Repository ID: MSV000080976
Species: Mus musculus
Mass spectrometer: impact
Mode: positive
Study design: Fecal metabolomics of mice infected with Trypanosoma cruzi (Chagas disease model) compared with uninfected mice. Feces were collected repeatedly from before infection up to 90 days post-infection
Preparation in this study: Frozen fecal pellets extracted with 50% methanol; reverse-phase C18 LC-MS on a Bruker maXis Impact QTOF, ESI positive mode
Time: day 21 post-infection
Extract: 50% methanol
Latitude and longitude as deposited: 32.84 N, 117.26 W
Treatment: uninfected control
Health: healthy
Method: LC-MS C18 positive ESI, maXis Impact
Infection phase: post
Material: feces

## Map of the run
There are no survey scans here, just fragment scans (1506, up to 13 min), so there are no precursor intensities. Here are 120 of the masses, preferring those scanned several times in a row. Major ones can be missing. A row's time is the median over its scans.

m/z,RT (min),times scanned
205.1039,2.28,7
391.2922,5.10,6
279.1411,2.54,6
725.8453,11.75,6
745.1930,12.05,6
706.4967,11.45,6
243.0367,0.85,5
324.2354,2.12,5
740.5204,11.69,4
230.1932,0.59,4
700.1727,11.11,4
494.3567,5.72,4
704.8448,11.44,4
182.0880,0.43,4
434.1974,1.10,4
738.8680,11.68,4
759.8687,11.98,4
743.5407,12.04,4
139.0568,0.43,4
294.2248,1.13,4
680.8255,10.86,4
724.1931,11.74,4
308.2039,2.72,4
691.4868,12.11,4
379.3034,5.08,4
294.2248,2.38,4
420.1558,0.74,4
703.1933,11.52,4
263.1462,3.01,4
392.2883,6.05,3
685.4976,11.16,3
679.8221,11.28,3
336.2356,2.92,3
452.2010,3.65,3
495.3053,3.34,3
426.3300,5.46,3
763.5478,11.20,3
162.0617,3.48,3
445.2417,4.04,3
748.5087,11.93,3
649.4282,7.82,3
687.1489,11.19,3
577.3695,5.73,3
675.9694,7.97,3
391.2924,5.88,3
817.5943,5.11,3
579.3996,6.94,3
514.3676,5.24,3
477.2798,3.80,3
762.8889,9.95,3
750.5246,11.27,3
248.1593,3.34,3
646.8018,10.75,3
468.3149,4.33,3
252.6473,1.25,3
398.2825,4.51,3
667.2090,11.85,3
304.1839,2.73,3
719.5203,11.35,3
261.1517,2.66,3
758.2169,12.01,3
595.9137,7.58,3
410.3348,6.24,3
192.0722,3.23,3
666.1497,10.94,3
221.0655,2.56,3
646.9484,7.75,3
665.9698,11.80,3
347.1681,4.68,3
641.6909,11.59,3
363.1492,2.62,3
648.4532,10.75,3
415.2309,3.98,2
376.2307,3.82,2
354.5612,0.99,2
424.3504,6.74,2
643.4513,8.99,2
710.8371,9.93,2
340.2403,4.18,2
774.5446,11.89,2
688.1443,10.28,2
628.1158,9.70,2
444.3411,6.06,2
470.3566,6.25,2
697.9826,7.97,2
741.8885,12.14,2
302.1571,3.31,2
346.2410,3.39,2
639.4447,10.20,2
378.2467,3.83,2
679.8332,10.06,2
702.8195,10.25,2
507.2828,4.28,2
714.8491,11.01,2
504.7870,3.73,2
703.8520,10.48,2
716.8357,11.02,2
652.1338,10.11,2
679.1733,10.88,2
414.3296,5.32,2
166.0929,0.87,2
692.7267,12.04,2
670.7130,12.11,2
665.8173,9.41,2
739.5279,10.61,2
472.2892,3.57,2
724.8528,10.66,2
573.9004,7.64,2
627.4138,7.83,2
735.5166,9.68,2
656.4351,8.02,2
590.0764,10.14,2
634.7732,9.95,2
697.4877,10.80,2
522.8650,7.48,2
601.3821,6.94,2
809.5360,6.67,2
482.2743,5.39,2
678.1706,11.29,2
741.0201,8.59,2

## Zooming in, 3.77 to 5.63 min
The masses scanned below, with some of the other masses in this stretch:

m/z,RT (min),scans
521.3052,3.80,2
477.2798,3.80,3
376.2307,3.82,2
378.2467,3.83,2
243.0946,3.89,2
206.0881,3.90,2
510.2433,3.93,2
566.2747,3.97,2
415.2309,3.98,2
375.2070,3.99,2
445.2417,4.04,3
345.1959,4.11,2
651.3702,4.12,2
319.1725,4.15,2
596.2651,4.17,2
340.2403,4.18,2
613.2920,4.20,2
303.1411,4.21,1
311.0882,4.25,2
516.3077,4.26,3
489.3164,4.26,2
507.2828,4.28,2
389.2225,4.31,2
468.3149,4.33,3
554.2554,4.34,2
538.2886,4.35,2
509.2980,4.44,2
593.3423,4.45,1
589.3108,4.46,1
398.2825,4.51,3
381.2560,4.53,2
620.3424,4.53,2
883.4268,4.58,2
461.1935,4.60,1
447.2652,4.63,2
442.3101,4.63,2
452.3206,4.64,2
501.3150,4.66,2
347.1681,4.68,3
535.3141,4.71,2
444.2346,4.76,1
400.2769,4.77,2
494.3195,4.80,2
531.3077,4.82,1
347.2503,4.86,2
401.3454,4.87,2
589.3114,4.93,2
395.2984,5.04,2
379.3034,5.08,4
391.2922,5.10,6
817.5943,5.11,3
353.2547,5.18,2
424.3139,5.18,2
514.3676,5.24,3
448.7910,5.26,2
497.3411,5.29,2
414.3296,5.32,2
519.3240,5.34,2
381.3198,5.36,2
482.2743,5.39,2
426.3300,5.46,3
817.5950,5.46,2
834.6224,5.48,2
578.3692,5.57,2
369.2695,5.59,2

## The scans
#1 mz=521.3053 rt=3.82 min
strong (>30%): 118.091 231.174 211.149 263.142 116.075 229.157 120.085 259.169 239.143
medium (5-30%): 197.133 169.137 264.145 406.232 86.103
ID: No formula scored well. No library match.

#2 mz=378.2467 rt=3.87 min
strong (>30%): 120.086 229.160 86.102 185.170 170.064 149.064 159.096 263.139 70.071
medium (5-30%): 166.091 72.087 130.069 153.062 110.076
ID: No formula scored well. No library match.

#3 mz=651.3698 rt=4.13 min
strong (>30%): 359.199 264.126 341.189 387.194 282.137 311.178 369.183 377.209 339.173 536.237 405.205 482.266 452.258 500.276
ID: Ion C32H51N4O10+, likely [M+H]+ of C32H50N4O10; structure open. This scan alone may not settle the call.
Peak assignments: m/z 264.126 C14H18NO4+ | m/z 282.137 C14H20NO5+ | m/z 339.173 C20H23N2O3+ | m/z 359.199 C20H27N2O4+ | m/z 369.183 C21H25N2O4+ | m/z 387.194 C21H27N2O5+ | m/z 405.205 C21H29N2O6+ | m/z 500.276 C27H38N3O6+
Possible structures for C32H50N4O10 [M+H]+ (probability): CC(C)CC(NC(=O)C(Cc1ccccc1)NCC(=O)C(O)C(O)C(O)CO)C(=O)NC(CC(C)C)C(=O)N1CCCC1C(=O)O (in silico) 0.13 | not listed 0.87

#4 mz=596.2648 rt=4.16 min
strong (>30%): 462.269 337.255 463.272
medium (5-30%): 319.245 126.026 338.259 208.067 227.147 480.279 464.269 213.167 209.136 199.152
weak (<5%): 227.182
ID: [M+H]+ of C26H45NO10S2; a weak lead is 3-Sulfocholyltaurine, CC(CCC(=O)NCCS(=O)(=O)O)C1CCC2C3C(O)CC4CC(OS(=O)(=O)O)CCC4(C)C3CC(O)C12C or something close to it. Class: Steroids and steroid derivatives.
Peak assignments: m/z 199.152 C12H23S+ | m/z 208.067 C7H14NO4S+ | m/z 209.136 C13H21S+ | m/z 227.147 C13H23OS+
Possible structures for C26H45NO10S2 [M+H]+ (probability): 3-Sulfocholyltaurine, CC(CCC(=O)NCCS(=O)(=O)O)C1CCC2C3C(O)CC4CC(OS(=O)(=O)O)CCC4(C)C3CC(O)C12C 0.40 | CC(CCC(=O)NCCS(=O)(=O)O)C1CCC2C3C(OS(=O)(=O)O)CC4CC(O)CCC4(C)C3CC(O)C12C 0.13 | CC(CCC(=O)NCCS(=O)(=O)O)C1CCC2C3C(OS(=O)(=O)O)C(O)C4CC(O)CCC4(C)C3CCC12C 0.06 | not listed 0.41

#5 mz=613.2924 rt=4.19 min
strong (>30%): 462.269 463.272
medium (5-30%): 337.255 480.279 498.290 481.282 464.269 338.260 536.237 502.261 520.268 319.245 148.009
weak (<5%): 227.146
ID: Appears at about the same time as scan 4, and the two masses fit one molecule, C26H45NO10S2, as [M+H]+ there and [M+NH4]+ here. The ion is then C26H49N2O10S2+.
Peak assignments: m/z 148.009 C4H6NO3S+ | m/z 536.237 C24H42NO8S2+
Possible structures for C26H45NO10S2 [M+NH4]+ (probability): 3-Sulfocholyltaurine, CC(CCC(=O)NCCS(=O)(=O)O)C1CCC2C3C(O)CC4CC(OS(=O)(=O)O)CCC4(C)C3CC(O)C12C 0.42 | CC(CCC(=O)NCCS(=O)(=O)O)C1CCC2C3C(OS(=O)(=O)O)CC4CC(O)CCC4(C)C3CC(O)C12C 0.06 | not listed 0.52

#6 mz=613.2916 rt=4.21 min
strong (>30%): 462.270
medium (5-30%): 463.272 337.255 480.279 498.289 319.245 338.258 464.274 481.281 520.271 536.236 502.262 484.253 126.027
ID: Comes out with scan 4, and together they fit one molecule, C26H45NO10S2, as [M+H]+ there and [M+NH4]+ here. That would make the ion C26H49N2O10S2+.
Peak assignments: m/z 536.236 C24H42NO8S2+
Possible structures for C26H45NO10S2 [M+NH4]+ (probability): 3-Sulfocholyltaurine, CC(CCC(=O)NCCS(=O)(=O)O)C1CCC2C3C(O)CC4CC(OS(=O)(=O)O)CCC4(C)C3CC(O)C12C 0.42 | CC(CCC(=O)NCCS(=O)(=O)O)C1CCC2C3C(OS(=O)(=O)O)CC4CC(O)CCC4(C)C3CC(O)C12C 0.06 | not listed 0.52

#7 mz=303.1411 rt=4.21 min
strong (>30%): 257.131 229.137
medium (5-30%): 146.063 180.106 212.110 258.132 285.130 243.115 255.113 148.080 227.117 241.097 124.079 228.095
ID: Ion formula probably C13H23N2O4S+. This scan alone may not settle the call.
Peak assignments: m/z 146.063 C6H12NOS+ | m/z 148.080 C6H14NOS+ | m/z 180.106 C7H18NO2S+ | m/z 212.110 C11H18NOS+ | m/z 229.137 C11H21N2OS+ | m/z 243.115 C11H19N2O2S+ | m/z 285.130 C13H21N2O3S+

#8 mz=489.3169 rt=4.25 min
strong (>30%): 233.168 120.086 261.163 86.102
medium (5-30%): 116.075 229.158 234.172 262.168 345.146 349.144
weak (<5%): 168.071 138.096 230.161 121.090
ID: Ion formula probably C31H41N2O3+. The call may need more than this one scan.
Peak assignments: m/z 229.158 C16H21O+

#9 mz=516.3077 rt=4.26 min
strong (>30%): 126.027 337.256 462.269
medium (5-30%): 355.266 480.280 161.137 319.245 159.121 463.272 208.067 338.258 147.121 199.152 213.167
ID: The ion is C26H46NO7S+. Class: Steroids and steroid derivatives.
Peak assignments: m/z 147.121 C8H19S+ | m/z 159.121 C9H19S+ | m/z 161.137 C9H21S+ | m/z 199.152 C12H23S+ | m/z 213.167 C13H25S+ | m/z 462.269 C26H40NO4S+ | m/z 480.280 C26H42NO5S+

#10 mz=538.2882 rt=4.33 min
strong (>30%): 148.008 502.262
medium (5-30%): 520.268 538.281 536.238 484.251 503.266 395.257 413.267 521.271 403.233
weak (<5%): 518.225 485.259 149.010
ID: Ion C26H45NNaO7S+, likely [M+Na]+ of C26H45NO7S; structure open.
Peak assignments: m/z 148.008 C4H6NO3S+ | m/z 413.267 C24H38NaO4+ | m/z 538.281 precursor

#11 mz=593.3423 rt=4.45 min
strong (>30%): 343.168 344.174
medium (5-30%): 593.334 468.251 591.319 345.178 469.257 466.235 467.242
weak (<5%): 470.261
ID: Ion C33H45N4O6+, likely [M+H]+ of C33H44N4O6; structure open. Class: Tetrapyrroles and derivatives. This scan alone may not settle the call.
Peak assignments: m/z 343.168 C19H23N2O4+ | m/z 466.235 C26H32N3O5+ | m/z 467.242 C28H35O6+ | m/z 468.251 C26H34N3O5+ | m/z 469.257 C28H37O6+ | m/z 593.334 precursor
Possible structures for C33H44N4O6 [M+H]+ (probability): CCC1=C(C)C(=O)NC1CC1=NC(=Cc2[nH]c(CC3NC(=O)C(CC)C3C)c(C)c2CCC(=O)O)C(CCC(=O)O)=C1C (in silico) 0.10 | CCC=C(C)C(Cc1[nH]c(C=C2N=C(CC3NC(=O)C(C)=C3CC)C(C)=C2CCC(=O)O)c(CCC(=O)O)c1C)NC=O 0.03 | not listed 0.87

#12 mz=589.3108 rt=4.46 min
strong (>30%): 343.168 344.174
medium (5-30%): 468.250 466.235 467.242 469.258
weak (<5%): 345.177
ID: Ion C33H41N4O6+, likely [M+H]+ of C33H40N4O6; structure open. This scan alone may not settle the call.
Peak assignments: m/z 343.168 C19H23N2O4+ | m/z 466.235 C26H32N3O5+ | m/z 467.242 C28H35O6+ | m/z 468.250 C26H34N3O5+ | m/z 469.258 C28H37O6+
Possible structures for C33H40N4O6 [M+H]+ (probability): C=CC1=C(C)C(CC2=NC(=Cc3[nH]c(CC4NC(=O)C(C)=C4CC)c(C)c3CCC(=O)O)C(CCC(=O)O)=C2C)NC1=O 0.42 | not listed 0.58

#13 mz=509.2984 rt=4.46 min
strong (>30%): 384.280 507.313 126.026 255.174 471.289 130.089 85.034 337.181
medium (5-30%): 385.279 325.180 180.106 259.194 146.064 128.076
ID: No formula scored well. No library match.

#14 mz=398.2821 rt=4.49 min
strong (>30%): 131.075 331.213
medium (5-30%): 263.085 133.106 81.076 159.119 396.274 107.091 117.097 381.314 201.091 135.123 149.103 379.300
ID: Small ions: 159.119 C12H15+. No formula scored well. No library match.

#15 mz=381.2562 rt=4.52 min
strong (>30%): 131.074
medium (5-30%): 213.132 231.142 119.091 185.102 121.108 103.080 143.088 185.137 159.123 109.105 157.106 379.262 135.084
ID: No formula scored well. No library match.

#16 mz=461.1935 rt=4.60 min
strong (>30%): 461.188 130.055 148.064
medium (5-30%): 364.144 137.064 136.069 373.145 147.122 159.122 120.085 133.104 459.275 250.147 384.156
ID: No formula scored well. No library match.

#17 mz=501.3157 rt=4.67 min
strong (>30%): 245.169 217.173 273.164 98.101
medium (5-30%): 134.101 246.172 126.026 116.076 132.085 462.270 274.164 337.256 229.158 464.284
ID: Formula candidates: C29H45N2O3S+ 0.11. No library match.

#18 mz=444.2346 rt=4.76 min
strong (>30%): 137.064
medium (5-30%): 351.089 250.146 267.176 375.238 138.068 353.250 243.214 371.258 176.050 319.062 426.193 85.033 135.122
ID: Formula candidates: C24H34N3O3S+ 0.10. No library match.

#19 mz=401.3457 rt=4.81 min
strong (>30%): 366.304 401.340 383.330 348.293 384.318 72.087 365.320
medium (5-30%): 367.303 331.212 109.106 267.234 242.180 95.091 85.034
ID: Neutral losses: NH3 to 384.318. No formula scored well. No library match.

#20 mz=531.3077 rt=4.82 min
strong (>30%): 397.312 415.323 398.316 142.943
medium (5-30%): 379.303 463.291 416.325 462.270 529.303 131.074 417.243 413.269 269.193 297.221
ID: Ion formula probably C27H48O8P+. This scan alone may not settle the call.

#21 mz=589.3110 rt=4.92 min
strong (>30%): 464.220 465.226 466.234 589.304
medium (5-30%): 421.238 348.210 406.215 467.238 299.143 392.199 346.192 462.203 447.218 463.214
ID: Ion C33H41N4O6+, likely [M+H]+ of C33H40N4O6; structure open. Class: Tetrapyrroles and derivatives.
Peak assignments: m/z 346.192 C22H24N3O+ | m/z 348.210 C22H26N3O+ | m/z 392.199 C23H26N3O3+ | m/z 406.215 C24H28N3O3+ | m/z 447.218 C28H31O5+ | m/z 462.203 C26H28N3O5+ | m/z 463.214 C28H31O6+ | m/z 464.220 C26H30N3O5+ | m/z 465.226 C28H33O6+ | m/z 466.234 C26H32N3O5+ | m/z 589.304 precursor
Possible structures for C33H40N4O6 [M+H]+ (probability): CC=C1C(=CC2=NC(=Cc3[nH]c(CC4NC(=O)C(CC)=C4C)c(C)c3CCC(=O)O)C(CCC(=O)O)=C2C)NC(=O)C1C (in silico) 0.13 | not listed 0.87

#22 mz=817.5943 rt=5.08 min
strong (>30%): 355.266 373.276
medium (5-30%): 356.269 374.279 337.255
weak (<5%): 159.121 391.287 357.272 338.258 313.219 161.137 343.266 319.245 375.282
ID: Ion formula probably C48H81O10+. This scan alone may not settle the call.
Peak assignments: m/z 337.255 C24H33O+ | m/z 355.266 C24H35O2+ | m/z 373.276 C24H37O3+

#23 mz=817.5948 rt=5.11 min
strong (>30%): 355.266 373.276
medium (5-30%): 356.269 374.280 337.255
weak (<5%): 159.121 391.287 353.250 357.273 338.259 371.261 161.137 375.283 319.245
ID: The ion is C48H81O10+. This scan alone may not settle the call.
Peak assignments: m/z 337.255 C24H33O+ | m/z 355.266 C24H35O2+ | m/z 373.276 C24H37O3+ | m/z 391.287 C24H39O4+

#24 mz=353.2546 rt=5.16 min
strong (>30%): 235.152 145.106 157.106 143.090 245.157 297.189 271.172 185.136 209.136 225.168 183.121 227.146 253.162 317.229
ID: Formula candidates: C21H37O2S+ 0.38. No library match.

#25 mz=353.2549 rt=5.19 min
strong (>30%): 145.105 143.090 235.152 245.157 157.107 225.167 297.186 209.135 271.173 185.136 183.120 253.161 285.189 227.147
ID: Formula candidates: C21H37O2S+ 0.22. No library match.

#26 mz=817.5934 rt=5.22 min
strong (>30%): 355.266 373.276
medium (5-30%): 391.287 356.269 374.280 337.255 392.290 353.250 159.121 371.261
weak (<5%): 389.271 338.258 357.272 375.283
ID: Ion formula probably C48H81O10+. This scan alone may not settle the call.
Peak assignments: m/z 337.255 C24H33O+ | m/z 353.250 C24H33O2+ | m/z 355.266 C24H35O2+ | m/z 371.261 C24H35O3+ | m/z 373.276 C24H37O3+ | m/z 391.287 C24H39O4+

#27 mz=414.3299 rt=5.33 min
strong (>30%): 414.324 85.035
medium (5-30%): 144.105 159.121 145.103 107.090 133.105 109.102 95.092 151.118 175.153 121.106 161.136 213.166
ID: Small ions: 145.103 C11H13+, 109.102 C8H13+. No formula scored well. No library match.

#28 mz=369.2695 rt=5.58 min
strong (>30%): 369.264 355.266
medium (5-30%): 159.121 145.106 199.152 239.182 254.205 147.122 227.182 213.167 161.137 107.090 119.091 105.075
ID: Formula candidates: C19H37N4OS+ 0.12. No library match.

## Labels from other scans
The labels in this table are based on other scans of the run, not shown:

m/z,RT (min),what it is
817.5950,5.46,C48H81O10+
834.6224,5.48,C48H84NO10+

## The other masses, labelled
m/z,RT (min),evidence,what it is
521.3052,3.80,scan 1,no label
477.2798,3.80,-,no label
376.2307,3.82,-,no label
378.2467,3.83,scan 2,no label
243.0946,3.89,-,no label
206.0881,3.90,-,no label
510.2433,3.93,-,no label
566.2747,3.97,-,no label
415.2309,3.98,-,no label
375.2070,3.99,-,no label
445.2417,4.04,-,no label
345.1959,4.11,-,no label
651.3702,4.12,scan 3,probably C32H50N4O10 [M+H]+
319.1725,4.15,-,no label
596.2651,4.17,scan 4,"tentatively 3-Sulfocholyltaurine or an isomer, C26H45NO10S2 [M+H]+"
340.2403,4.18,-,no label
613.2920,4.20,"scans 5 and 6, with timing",probably [M+NH4]+ of the molecule that gives 596.2651 (tentatively 3-Sulfocholyltaurine or an isomer)
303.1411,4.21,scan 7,tentatively C13H23N2O4S+
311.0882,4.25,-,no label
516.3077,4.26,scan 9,C26H46NO7S+
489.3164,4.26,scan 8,tentatively C31H41N2O3+
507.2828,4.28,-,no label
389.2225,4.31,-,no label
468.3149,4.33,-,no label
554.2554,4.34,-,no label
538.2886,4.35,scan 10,probably C26H45NO7S [M+Na]+
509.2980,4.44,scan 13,no label
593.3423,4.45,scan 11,probably C33H44N4O6 [M+H]+
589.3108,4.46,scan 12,probably C33H40N4O6 [M+H]+
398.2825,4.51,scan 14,no label
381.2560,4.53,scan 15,no label
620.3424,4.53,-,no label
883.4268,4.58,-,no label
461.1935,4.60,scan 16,no label
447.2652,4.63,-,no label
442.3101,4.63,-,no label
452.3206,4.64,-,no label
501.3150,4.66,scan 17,no label
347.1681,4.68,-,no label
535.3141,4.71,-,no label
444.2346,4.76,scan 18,no label
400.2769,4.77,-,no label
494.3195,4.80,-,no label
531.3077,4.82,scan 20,tentatively C27H48O8P+
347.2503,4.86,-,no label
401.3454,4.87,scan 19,no label
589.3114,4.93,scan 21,probably C33H40N4O6 [M+H]+
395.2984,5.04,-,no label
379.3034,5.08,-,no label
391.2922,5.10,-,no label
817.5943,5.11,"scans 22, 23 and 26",tentatively C48H81O10+
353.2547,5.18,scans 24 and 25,no label
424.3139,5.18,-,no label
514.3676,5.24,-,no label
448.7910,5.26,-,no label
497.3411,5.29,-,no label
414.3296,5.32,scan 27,no label
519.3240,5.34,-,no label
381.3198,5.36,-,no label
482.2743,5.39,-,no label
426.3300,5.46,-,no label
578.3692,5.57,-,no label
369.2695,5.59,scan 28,no label

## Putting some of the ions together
- At 4.17 min, 2 masses probably come from one molecule, tentatively 3-Sulfocholyltaurine or an isomer (C26H45NO10S2): 596.2651 [M+H]+ and 613.2920 [M+NH4]+.